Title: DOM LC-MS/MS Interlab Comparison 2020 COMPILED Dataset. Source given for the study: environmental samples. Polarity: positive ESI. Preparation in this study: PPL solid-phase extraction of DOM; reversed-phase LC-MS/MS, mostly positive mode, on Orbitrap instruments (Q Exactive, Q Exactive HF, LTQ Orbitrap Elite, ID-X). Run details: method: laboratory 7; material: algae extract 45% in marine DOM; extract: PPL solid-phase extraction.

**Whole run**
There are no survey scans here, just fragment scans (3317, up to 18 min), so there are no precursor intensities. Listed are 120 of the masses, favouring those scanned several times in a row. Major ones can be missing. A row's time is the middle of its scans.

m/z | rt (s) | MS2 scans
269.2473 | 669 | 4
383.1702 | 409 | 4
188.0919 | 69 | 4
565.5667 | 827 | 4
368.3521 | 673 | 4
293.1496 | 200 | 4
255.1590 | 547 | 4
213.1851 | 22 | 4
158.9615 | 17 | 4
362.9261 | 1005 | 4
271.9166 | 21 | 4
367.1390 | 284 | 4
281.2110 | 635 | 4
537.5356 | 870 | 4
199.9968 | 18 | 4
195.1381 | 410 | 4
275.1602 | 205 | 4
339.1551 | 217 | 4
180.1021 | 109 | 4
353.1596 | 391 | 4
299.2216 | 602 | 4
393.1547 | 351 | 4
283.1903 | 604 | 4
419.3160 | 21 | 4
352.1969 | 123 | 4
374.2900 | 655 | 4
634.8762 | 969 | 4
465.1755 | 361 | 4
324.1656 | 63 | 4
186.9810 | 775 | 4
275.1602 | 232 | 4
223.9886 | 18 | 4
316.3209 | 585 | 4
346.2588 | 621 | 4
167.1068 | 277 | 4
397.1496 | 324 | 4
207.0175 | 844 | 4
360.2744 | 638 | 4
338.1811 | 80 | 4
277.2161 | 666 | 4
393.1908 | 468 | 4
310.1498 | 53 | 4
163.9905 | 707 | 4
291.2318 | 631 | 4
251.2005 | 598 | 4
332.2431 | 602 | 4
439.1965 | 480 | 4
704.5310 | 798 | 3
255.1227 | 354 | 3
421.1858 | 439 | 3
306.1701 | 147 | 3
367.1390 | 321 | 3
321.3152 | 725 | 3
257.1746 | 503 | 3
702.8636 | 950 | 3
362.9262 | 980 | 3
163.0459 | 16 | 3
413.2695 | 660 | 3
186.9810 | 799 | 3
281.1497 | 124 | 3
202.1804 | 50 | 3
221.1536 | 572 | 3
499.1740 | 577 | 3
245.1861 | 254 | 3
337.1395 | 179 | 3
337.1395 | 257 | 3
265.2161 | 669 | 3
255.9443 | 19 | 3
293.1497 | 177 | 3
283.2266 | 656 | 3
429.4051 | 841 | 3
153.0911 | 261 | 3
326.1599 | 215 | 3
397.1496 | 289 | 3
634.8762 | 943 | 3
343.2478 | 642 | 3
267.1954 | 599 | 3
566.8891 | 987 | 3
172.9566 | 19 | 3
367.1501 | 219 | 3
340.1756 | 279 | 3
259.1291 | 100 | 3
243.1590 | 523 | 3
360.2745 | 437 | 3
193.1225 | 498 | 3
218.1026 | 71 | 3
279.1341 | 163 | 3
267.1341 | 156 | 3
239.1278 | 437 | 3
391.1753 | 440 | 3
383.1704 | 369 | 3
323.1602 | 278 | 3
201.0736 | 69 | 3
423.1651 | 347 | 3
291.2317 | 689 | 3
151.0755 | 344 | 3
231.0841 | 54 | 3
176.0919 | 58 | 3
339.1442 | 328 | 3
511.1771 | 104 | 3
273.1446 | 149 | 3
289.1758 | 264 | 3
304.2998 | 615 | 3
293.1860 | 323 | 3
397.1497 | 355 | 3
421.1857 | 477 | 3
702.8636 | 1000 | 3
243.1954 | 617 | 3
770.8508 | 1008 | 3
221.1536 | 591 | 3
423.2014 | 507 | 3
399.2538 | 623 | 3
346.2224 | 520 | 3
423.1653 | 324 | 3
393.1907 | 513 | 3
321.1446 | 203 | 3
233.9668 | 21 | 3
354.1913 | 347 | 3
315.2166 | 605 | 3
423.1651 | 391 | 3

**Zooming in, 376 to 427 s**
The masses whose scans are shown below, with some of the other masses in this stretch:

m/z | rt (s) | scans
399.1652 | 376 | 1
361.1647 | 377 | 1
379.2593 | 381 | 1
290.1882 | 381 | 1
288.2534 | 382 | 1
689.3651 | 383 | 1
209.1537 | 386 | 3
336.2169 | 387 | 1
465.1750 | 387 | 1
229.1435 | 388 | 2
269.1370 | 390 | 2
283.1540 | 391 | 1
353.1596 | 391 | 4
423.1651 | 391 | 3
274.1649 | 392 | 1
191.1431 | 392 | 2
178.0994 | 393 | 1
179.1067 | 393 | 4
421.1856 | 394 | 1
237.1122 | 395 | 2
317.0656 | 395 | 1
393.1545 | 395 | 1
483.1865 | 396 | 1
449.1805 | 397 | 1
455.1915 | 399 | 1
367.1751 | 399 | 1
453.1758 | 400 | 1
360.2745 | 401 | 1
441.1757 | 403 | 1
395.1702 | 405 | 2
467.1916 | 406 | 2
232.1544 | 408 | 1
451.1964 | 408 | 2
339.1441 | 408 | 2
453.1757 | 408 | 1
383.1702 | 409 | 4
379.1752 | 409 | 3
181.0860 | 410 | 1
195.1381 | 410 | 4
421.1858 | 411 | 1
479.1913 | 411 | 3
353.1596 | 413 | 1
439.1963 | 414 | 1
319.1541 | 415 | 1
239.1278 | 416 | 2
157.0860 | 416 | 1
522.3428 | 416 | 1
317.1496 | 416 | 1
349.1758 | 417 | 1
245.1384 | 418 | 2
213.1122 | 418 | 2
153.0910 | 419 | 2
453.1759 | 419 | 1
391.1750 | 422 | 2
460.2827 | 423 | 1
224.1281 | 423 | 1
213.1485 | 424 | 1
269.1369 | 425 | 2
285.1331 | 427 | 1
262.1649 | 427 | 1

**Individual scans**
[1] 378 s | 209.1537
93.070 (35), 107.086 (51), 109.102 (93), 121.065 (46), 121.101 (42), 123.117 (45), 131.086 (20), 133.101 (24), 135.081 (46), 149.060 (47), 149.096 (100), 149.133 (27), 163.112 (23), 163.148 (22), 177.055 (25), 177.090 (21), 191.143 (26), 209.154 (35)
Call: Ion formula C13H21O2+; adduct and structure open. Confidence 1.00.
Peak assignments: 93.070 C7H9+; 107.086 C8H11+; 109.102 C8H13+; 121.065 C8H9O+ loss of C5H12O; 121.101 C9H13+ loss of C4H8O2; 123.117 C9H15+ loss of C4H6O2; 131.086 C10H11+; 133.101 C10H13+ loss of C3H8O2; 135.081 C9H11O+ loss of C4H10O; 149.096 C10H13O+ loss of C3H8O; 149.133 C11H17+ loss of C2H4O2; 163.112 C11H15O+ loss of C2H6O; 163.148 C12H19+ loss of CH2O2; 191.143 C13H19O+ loss of H2O; 209.154 C13H21O2+ (precursor)

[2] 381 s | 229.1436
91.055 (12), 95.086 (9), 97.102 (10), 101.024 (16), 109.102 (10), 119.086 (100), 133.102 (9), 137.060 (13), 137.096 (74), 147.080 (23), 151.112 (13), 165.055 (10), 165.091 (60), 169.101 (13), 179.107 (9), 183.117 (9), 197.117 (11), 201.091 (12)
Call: Ion C12H21O4+, likely [M+H]+ of C12H20O4; structure open. Confidence 0.94.
Peak assignments: 91.055 C7H7+; 95.086 C7H11+; 97.102 C7H13+; 101.024 C4H5O3+; 109.102 C8H13+; 119.086 C9H11+; 133.102 C10H13+; 137.096 C9H13O+ loss of C3H8O3; 147.080 C10H11O+; 151.112 C10H15O+ loss of C2H6O3; 165.091 C10H13O2+; 179.107 C11H15O2+; 197.117 C11H17O3+ loss of CH4O

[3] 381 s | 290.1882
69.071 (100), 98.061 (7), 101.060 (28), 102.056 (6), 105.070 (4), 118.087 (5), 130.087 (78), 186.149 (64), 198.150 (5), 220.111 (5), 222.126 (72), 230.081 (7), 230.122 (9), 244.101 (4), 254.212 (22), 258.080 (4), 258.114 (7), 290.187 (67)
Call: Neutral losses: HCl to 254.212, C5H8 to 222.126. Small ions: 130.087 C6H12NO2+, 102.056 C4H8NO2+, 101.060 C5H9O2+, 98.061 C5H8NO+.

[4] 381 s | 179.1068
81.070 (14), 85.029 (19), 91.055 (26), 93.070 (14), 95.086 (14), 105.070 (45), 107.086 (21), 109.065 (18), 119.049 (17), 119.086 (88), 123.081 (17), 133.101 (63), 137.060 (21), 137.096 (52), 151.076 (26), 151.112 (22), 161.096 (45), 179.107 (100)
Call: Ion formula C11H15O2+; adduct and structure open. Confidence 1.00.
Peak assignments: 81.070 C6H9+ loss of C5H6O2; 85.029 C4H5O2+ loss of C7H10; 91.055 C7H7+ loss of C4H8O2; 93.070 C7H9+ loss of C4H6O2; 95.086 C7H11+ loss of C4H4O2; 105.070 C8H9+ loss of C3H6O2; 107.086 C8H11+ loss of C3H4O2; 109.065 C7H9O+ loss of C4H6O; 119.049 C8H7O+ loss of C3H8O; 119.086 C9H11+ loss of C2H4O2; 123.081 C8H11O+ loss of C3H4O; 133.101 C10H13+ loss of CH2O2; 137.060 C8H9O2+ loss of C3H6; 137.096 C9H13O+ loss of C2H2O; 151.076 C9H11O2+ loss of C2H4; 151.112 C10H15O+ loss of CO; 161.096 C11H13O+ loss of H2O; 179.107 C11H15O2+ (precursor)

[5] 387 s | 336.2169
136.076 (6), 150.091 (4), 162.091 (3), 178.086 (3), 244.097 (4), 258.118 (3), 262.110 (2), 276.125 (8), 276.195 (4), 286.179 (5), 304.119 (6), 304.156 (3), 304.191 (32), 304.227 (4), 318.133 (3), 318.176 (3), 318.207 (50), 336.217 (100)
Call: Ion C19H30NO4+, likely [M+H]+ of C19H29NO4; structure open. Confidence 0.82.
Peak assignments: 136.076 C8H10NO+; 150.091 C9H12NO+; 178.086 C10H12NO2+; 304.191 C18H26NO3+ loss of CH4O; 318.207 C19H28NO3+ loss of H2O; 336.217 C19H30NO4+ (precursor)

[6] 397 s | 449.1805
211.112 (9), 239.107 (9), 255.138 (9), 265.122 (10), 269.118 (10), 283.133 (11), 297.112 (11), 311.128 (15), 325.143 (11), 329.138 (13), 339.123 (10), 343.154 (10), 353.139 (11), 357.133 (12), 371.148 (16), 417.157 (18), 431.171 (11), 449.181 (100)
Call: Likely metal adduct ion. Confidence 0.62.

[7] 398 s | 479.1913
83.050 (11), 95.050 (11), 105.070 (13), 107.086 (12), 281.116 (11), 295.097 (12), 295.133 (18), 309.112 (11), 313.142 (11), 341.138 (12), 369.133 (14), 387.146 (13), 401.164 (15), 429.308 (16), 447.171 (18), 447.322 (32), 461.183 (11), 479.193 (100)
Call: Ion formula probably C24H31O10+. Confidence 0.81.
Peak assignments: 83.050 C5H7O+; 95.050 C6H7O+; 105.070 C8H9+; 107.086 C8H11+; 295.133 C19H19O3+; 387.146 C21H23O7+ loss of C3H8O3; 461.183 C24H29O9+ loss of H2O; 479.193 C24H31O10+ (precursor)

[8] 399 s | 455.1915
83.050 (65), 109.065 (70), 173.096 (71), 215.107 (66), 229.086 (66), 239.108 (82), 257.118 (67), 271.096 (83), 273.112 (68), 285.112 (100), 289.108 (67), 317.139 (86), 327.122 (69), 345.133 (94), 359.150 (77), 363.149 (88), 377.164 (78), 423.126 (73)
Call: Ion formula C22H31O10+; adduct and structure open. This ion alone may not settle the call. Confidence 0.93.
Peak assignments: 83.050 C5H7O+; 109.065 C7H9O+; 173.096 C12H13O+; 215.107 C14H15O2+; 229.086 C14H13O3+; 239.108 C16H15O2+; 257.118 C16H17O3+; 273.112 C16H17O4+; 289.108 C16H17O5+; 317.139 C18H21O5+; 345.133 C19H21O6+; 359.150 C20H23O6+

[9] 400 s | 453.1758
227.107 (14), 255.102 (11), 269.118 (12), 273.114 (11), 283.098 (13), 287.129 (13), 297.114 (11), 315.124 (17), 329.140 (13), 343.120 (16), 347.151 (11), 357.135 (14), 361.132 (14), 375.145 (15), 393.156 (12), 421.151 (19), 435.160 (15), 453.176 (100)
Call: Ion C22H29O10+, likely [M+H]+ of C22H28O10; structure open. Confidence 0.85.
Peak assignments: 227.107 C15H15O2+; 255.102 C16H15O3+; 269.118 C17H17O3+; 273.114 C16H17O4+; 287.129 C17H19O4+; 315.124 C18H19O5+; 375.145 C20H23O7+ loss of C2H6O3; 393.156 C20H25O8+ loss of C2H4O2; 421.151 C21H25O9+ loss of CH4O; 453.176 C22H29O10+ (precursor)

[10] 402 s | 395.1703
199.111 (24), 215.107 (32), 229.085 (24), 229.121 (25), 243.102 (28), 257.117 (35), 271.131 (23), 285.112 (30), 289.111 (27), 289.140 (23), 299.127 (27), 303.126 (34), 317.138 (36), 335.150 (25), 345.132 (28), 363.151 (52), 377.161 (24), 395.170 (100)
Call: Ion C20H27O8+, likely [M+H]+ of C20H26O8; structure open. Confidence 0.95.
Peak assignments: 199.111 C14H15O+; 215.107 C14H15O2+; 243.102 C15H15O3+; 257.117 C16H17O3+; 285.112 C17H17O4+; 335.150 C18H23O6+ loss of C2H4O2; 377.161 C20H25O7+ loss of H2O; 395.170 C20H27O8+ (precursor)

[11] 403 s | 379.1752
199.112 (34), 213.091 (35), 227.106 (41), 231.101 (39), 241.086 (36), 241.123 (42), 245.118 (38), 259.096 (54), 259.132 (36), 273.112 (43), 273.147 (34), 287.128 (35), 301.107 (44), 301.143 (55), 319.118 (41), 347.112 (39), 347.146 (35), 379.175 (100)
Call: Ion C20H27O7+, likely [M+H]+ of C20H26O7; structure open. Confidence 0.87.
Peak assignments: 199.112 C14H15O+; 213.091 C14H13O2+; 227.106 C15H15O2+; 241.123 C16H17O2+; 245.118 C15H17O3+; 273.112 C16H17O4+; 287.128 C17H19O4+ loss of C3H8O3; 301.107 C17H17O5+; 319.118 C17H19O6+ loss of C3H8O; 379.175 C20H27O7+ (precursor)

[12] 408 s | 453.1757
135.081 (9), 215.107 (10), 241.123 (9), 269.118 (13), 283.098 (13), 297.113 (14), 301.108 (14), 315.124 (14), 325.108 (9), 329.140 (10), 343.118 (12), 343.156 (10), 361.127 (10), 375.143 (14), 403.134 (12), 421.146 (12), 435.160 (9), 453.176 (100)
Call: Ion C22H29O10+, likely [M+H]+ of C22H28O10; structure open. Confidence 0.85.
Peak assignments: 135.081 C9H11O+; 215.107 C14H15O2+; 241.123 C16H17O2+; 269.118 C17H17O3+; 301.108 C17H17O5+; 315.124 C18H19O5+; 325.108 C19H17O5+; 329.140 C19H21O5+; 343.118 C19H19O6+; 453.176 C22H29O10+ (precursor)

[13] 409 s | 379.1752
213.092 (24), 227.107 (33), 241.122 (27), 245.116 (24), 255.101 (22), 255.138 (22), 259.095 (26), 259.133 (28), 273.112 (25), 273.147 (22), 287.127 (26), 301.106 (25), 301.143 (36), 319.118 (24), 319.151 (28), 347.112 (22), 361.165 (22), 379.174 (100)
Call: Ion C20H27O7+, likely [M+H]+ of C20H26O7; structure open. Confidence 0.84.
Peak assignments: 213.092 C14H13O2+; 227.107 C15H15O2+; 255.138 C17H19O2+; 259.133 C16H19O3+; 273.112 C16H17O4+; 301.143 C18H21O4+ loss of C2H6O3; 319.118 C17H19O6+ loss of C3H8O; 361.165 C20H25O6+ loss of H2O; 379.174 C20H27O7+ (precursor)
Chance of each structure for C20H26O7 [M+H]+: COC(=O)CC1OC(=O)C=C2C3(C)CCCC(C)(C(C)=O)C3C(O)C3OC213 21%; COC1C2OC(=O)C(C2C(C)C)C2C3OC3C3(CC(C(C)=O)C(=O)O3)C12C (in silico) 13%; none of these 66%

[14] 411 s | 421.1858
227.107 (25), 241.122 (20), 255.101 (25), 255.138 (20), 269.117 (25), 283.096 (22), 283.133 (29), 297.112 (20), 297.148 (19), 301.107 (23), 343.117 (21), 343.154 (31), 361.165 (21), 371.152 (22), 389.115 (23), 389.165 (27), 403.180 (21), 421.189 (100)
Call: Ion C22H29O8+, likely [M+H]+ of C22H28O8; structure open.

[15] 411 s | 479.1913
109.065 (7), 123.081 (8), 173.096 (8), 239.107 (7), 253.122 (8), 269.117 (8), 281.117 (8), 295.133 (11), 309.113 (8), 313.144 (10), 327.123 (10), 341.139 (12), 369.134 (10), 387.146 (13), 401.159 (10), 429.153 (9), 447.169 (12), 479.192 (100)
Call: Ion C24H31O10+, likely [M+H]+ of C24H30O10; structure open. Confidence 0.84.
Peak assignments: 109.065 C7H9O+; 123.081 C8H11O+; 173.096 C12H13O+; 239.107 C16H15O2+; 253.122 C17H17O2+; 269.117 C17H17O3+; 281.117 C18H17O3+; 295.133 C19H19O3+; 313.144 C19H21O4+; 341.139 C20H21O5+; 369.134 C21H21O6+; 387.146 C21H23O7+ loss of C3H8O3; 479.192 C24H31O10+ (precursor)

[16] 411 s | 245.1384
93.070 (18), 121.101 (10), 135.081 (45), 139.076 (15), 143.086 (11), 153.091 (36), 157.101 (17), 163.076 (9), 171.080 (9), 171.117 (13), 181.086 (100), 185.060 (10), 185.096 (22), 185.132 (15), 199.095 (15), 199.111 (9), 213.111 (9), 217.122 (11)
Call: Ion C12H21O5+, likely [M+H]+ of C12H20O5; structure open. A better scan would help confirm this. Confidence 0.91.
Peak assignments: 93.070 C7H9+; 121.101 C9H13+; 135.081 C9H11O+; 139.076 C8H11O2+; 143.086 C11H11+; 153.091 C9H13O2+ loss of C3H8O3; 163.076 C10H11O2+; 181.086 C10H13O3+

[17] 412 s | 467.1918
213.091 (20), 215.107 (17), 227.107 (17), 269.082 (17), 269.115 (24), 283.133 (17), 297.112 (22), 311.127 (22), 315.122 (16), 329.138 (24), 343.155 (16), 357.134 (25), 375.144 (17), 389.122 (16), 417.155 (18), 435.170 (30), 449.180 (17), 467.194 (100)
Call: Ion formula C23H31O10+; adduct and structure open. A better scan would help confirm this. Confidence 0.90.
Peak assignments: 213.091 C14H13O2+; 215.107 C14H15O2+; 227.107 C15H15O2+; 283.133 C18H19O3+; 329.138 C19H21O5+; 343.155 C20H23O5+; 357.134 C20H21O6+; 375.144 C20H23O7+ loss of C3H8O3; 417.155 C22H25O8+; 467.194 C23H31O10+ (precursor)

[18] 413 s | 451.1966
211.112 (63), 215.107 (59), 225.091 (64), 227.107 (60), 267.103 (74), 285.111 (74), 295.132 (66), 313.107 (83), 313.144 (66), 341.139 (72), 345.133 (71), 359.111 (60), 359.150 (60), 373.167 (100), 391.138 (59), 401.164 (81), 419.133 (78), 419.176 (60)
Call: Ion formula probably C23H31O9+. Confidence 0.51.
Peak assignments: 211.112 C15H15O+; 215.107 C14H15O2+; 225.091 C15H13O2+; 227.107 C15H15O2+; 313.144 C19H21O4+; 341.139 C20H21O5+; 359.150 C20H23O6+ loss of C3H8O3

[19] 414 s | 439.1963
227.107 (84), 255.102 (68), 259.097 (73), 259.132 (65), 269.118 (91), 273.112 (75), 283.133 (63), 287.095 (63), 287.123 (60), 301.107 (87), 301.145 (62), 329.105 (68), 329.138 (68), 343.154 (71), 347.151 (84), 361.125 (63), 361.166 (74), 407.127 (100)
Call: Ion C22H31O9+, likely [M+H]+ of C22H30O9; structure open.

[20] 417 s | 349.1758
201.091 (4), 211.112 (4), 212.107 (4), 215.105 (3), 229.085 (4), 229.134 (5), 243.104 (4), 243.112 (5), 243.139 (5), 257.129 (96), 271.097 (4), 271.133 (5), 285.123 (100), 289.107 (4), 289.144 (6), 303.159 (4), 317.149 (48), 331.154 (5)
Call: Ion C18H25N2O5+, likely [M+H]+ of C18H24N2O5; structure open. Confidence 0.88.
Peak assignments: 229.134 C14H17N2O+; 243.112 C14H15N2O2+; 243.139 C16H19O2+; 257.129 C15H17N2O2+ loss of C3H8O3; 271.133 C17H19O3+ loss of CH6N2O2; 285.123 C16H17N2O3+; 289.107 C16H17O5+ loss of C2H8N2; 289.144 C17H21O4+ loss of CH4N2O

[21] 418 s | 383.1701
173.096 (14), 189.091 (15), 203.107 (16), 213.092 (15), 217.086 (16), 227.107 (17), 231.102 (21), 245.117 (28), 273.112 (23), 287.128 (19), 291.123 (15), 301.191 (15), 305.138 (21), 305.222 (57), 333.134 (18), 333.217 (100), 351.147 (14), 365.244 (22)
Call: Ion C19H27O8+, likely [M+H]+ of C19H26O8; structure open.

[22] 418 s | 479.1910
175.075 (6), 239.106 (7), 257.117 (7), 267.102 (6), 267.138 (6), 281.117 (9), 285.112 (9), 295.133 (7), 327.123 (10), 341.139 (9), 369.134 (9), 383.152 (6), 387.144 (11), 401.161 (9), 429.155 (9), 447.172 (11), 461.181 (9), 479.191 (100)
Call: Ion C24H31O10+, likely [M+H]+ of C24H30O10; structure open. Confidence 0.84.
Peak assignments: 175.075 C11H11O2+; 267.102 C17H15O3+; 267.138 C18H19O2+; 281.117 C18H17O3+; 285.112 C17H17O4+; 295.133 C19H19O3+; 327.123 C19H19O5+; 341.139 C20H21O5+; 369.134 C21H21O6+; 401.161 C22H25O7+ loss of C2H6O3; 429.155 C23H25O8+; 461.181 C24H29O9+ loss of H2O; 479.191 C24H31O10+ (precursor)

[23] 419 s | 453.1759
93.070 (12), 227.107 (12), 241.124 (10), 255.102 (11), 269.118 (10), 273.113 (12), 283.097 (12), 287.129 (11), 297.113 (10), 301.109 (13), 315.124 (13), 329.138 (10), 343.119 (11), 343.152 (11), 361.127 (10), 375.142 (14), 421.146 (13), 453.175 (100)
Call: Ion C22H29O10+, likely [M+H]+ of C22H28O10; structure open. Confidence 0.85.
Peak assignments: 93.070 C7H9+; 227.107 C15H15O2+; 241.124 C16H17O2+; 255.102 C16H15O3+; 269.118 C17H17O3+; 273.113 C16H17O4+; 287.129 C17H19O4+; 301.109 C17H17O5+; 315.124 C18H19O5+; 329.138 C19H21O5+; 343.119 C19H19O6+; 453.175 C22H29O10+ (precursor)

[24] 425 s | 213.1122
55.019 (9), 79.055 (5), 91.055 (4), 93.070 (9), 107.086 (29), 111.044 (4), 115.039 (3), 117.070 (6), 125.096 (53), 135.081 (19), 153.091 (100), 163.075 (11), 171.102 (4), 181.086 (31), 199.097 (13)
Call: Level 3: related to the [M+H-H2O]+ ion of Genipin, COC(=O)C1=COC(O)C2C(CO)=CCC12, with +H4 (+4.0313 Da). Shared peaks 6, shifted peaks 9. Ion formula C11H17O4+. The scaffold is a hypothesis.
Peak assignments: 55.019 C3H3O+; 79.055 C6H7+; 91.055 C7H7+; 93.070 C7H9+; 107.086 C8H11+; 125.096 C8H13O+ loss of C3H4O3; 135.081 C9H11O+ loss of C2H6O3; 153.091 C9H13O2+ loss of C2H4O2; 163.075 C10H11O2+; 171.102 C9H15O3+ loss of C2H2O; 181.086 C10H13O3+ loss of CH4O; 199.097 C10H15O4+ loss of CH2

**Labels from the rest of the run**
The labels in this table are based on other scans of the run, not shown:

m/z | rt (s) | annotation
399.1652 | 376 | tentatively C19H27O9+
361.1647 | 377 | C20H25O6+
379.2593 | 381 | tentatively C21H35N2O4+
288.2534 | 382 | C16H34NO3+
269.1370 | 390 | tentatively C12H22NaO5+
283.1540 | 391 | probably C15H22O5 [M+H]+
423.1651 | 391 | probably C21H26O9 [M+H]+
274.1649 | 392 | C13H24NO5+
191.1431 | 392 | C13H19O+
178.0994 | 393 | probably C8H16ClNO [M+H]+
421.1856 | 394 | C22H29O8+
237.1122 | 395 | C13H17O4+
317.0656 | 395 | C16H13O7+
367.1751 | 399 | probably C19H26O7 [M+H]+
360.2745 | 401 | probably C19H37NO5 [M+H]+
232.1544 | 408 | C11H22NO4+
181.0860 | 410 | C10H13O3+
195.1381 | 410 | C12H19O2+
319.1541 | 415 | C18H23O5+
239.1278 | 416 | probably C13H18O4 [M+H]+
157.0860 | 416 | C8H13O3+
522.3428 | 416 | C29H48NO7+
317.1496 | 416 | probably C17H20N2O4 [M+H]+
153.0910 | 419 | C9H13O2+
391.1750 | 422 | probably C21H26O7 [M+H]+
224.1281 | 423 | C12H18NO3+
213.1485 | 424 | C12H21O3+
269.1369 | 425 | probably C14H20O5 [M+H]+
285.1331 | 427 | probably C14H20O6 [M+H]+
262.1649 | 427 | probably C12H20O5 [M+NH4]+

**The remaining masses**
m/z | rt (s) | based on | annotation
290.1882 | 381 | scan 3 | unknown
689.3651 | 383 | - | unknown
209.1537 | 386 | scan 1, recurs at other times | C13H21O2+ (perhaps background, or a peak's tail)
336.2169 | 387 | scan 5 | probably C19H29NO4 [M+H]+
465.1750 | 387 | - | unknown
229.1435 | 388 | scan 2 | probably C12H20O4 [M+H]+
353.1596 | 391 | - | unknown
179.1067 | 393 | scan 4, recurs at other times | C11H15O2+ (perhaps background, or a peak's tail)
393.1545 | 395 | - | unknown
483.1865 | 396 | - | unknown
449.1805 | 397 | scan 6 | probably a metal adduct ion
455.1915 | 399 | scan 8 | probably C22H31O10+
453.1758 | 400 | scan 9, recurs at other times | probably C22H28O10 [M+H]+ (perhaps background, or a peak's tail)
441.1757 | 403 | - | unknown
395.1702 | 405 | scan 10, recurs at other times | probably C20H26O8 [M+H]+ (perhaps background, or a peak's tail)
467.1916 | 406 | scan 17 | probably C23H31O10+
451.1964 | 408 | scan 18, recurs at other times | tentatively C23H31O9+ (perhaps background, or a peak's tail)
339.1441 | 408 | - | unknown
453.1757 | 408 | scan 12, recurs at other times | probably C22H28O10 [M+H]+ (perhaps background, or a peak's tail)
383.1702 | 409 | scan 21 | probably C19H26O8 [M+H]+
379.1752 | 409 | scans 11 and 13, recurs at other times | probably C20H26O7 [M+H]+ (perhaps background, or a peak's tail)
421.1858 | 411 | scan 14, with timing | probably [M+H-H2O]+ of the molecule that gives 439.1963 (C22H30O9)
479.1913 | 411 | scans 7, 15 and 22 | probably C24H30O10 [M+H]+
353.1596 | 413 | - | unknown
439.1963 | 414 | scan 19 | probably C22H30O9 [M+H]+
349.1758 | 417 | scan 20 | probably C18H24N2O5 [M+H]+
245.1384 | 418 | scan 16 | probably C12H20O5 [M+H]+
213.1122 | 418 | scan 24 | C11H17O4+
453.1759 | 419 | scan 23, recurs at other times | probably C22H28O10 [M+H]+ (perhaps background, or a peak's tail)
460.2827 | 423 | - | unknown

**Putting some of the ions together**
- At 414 s, 2 masses probably come from one molecule, C22H30O9: 439.1963 [M+H]+ and 421.1858 [M+H-H2O]+.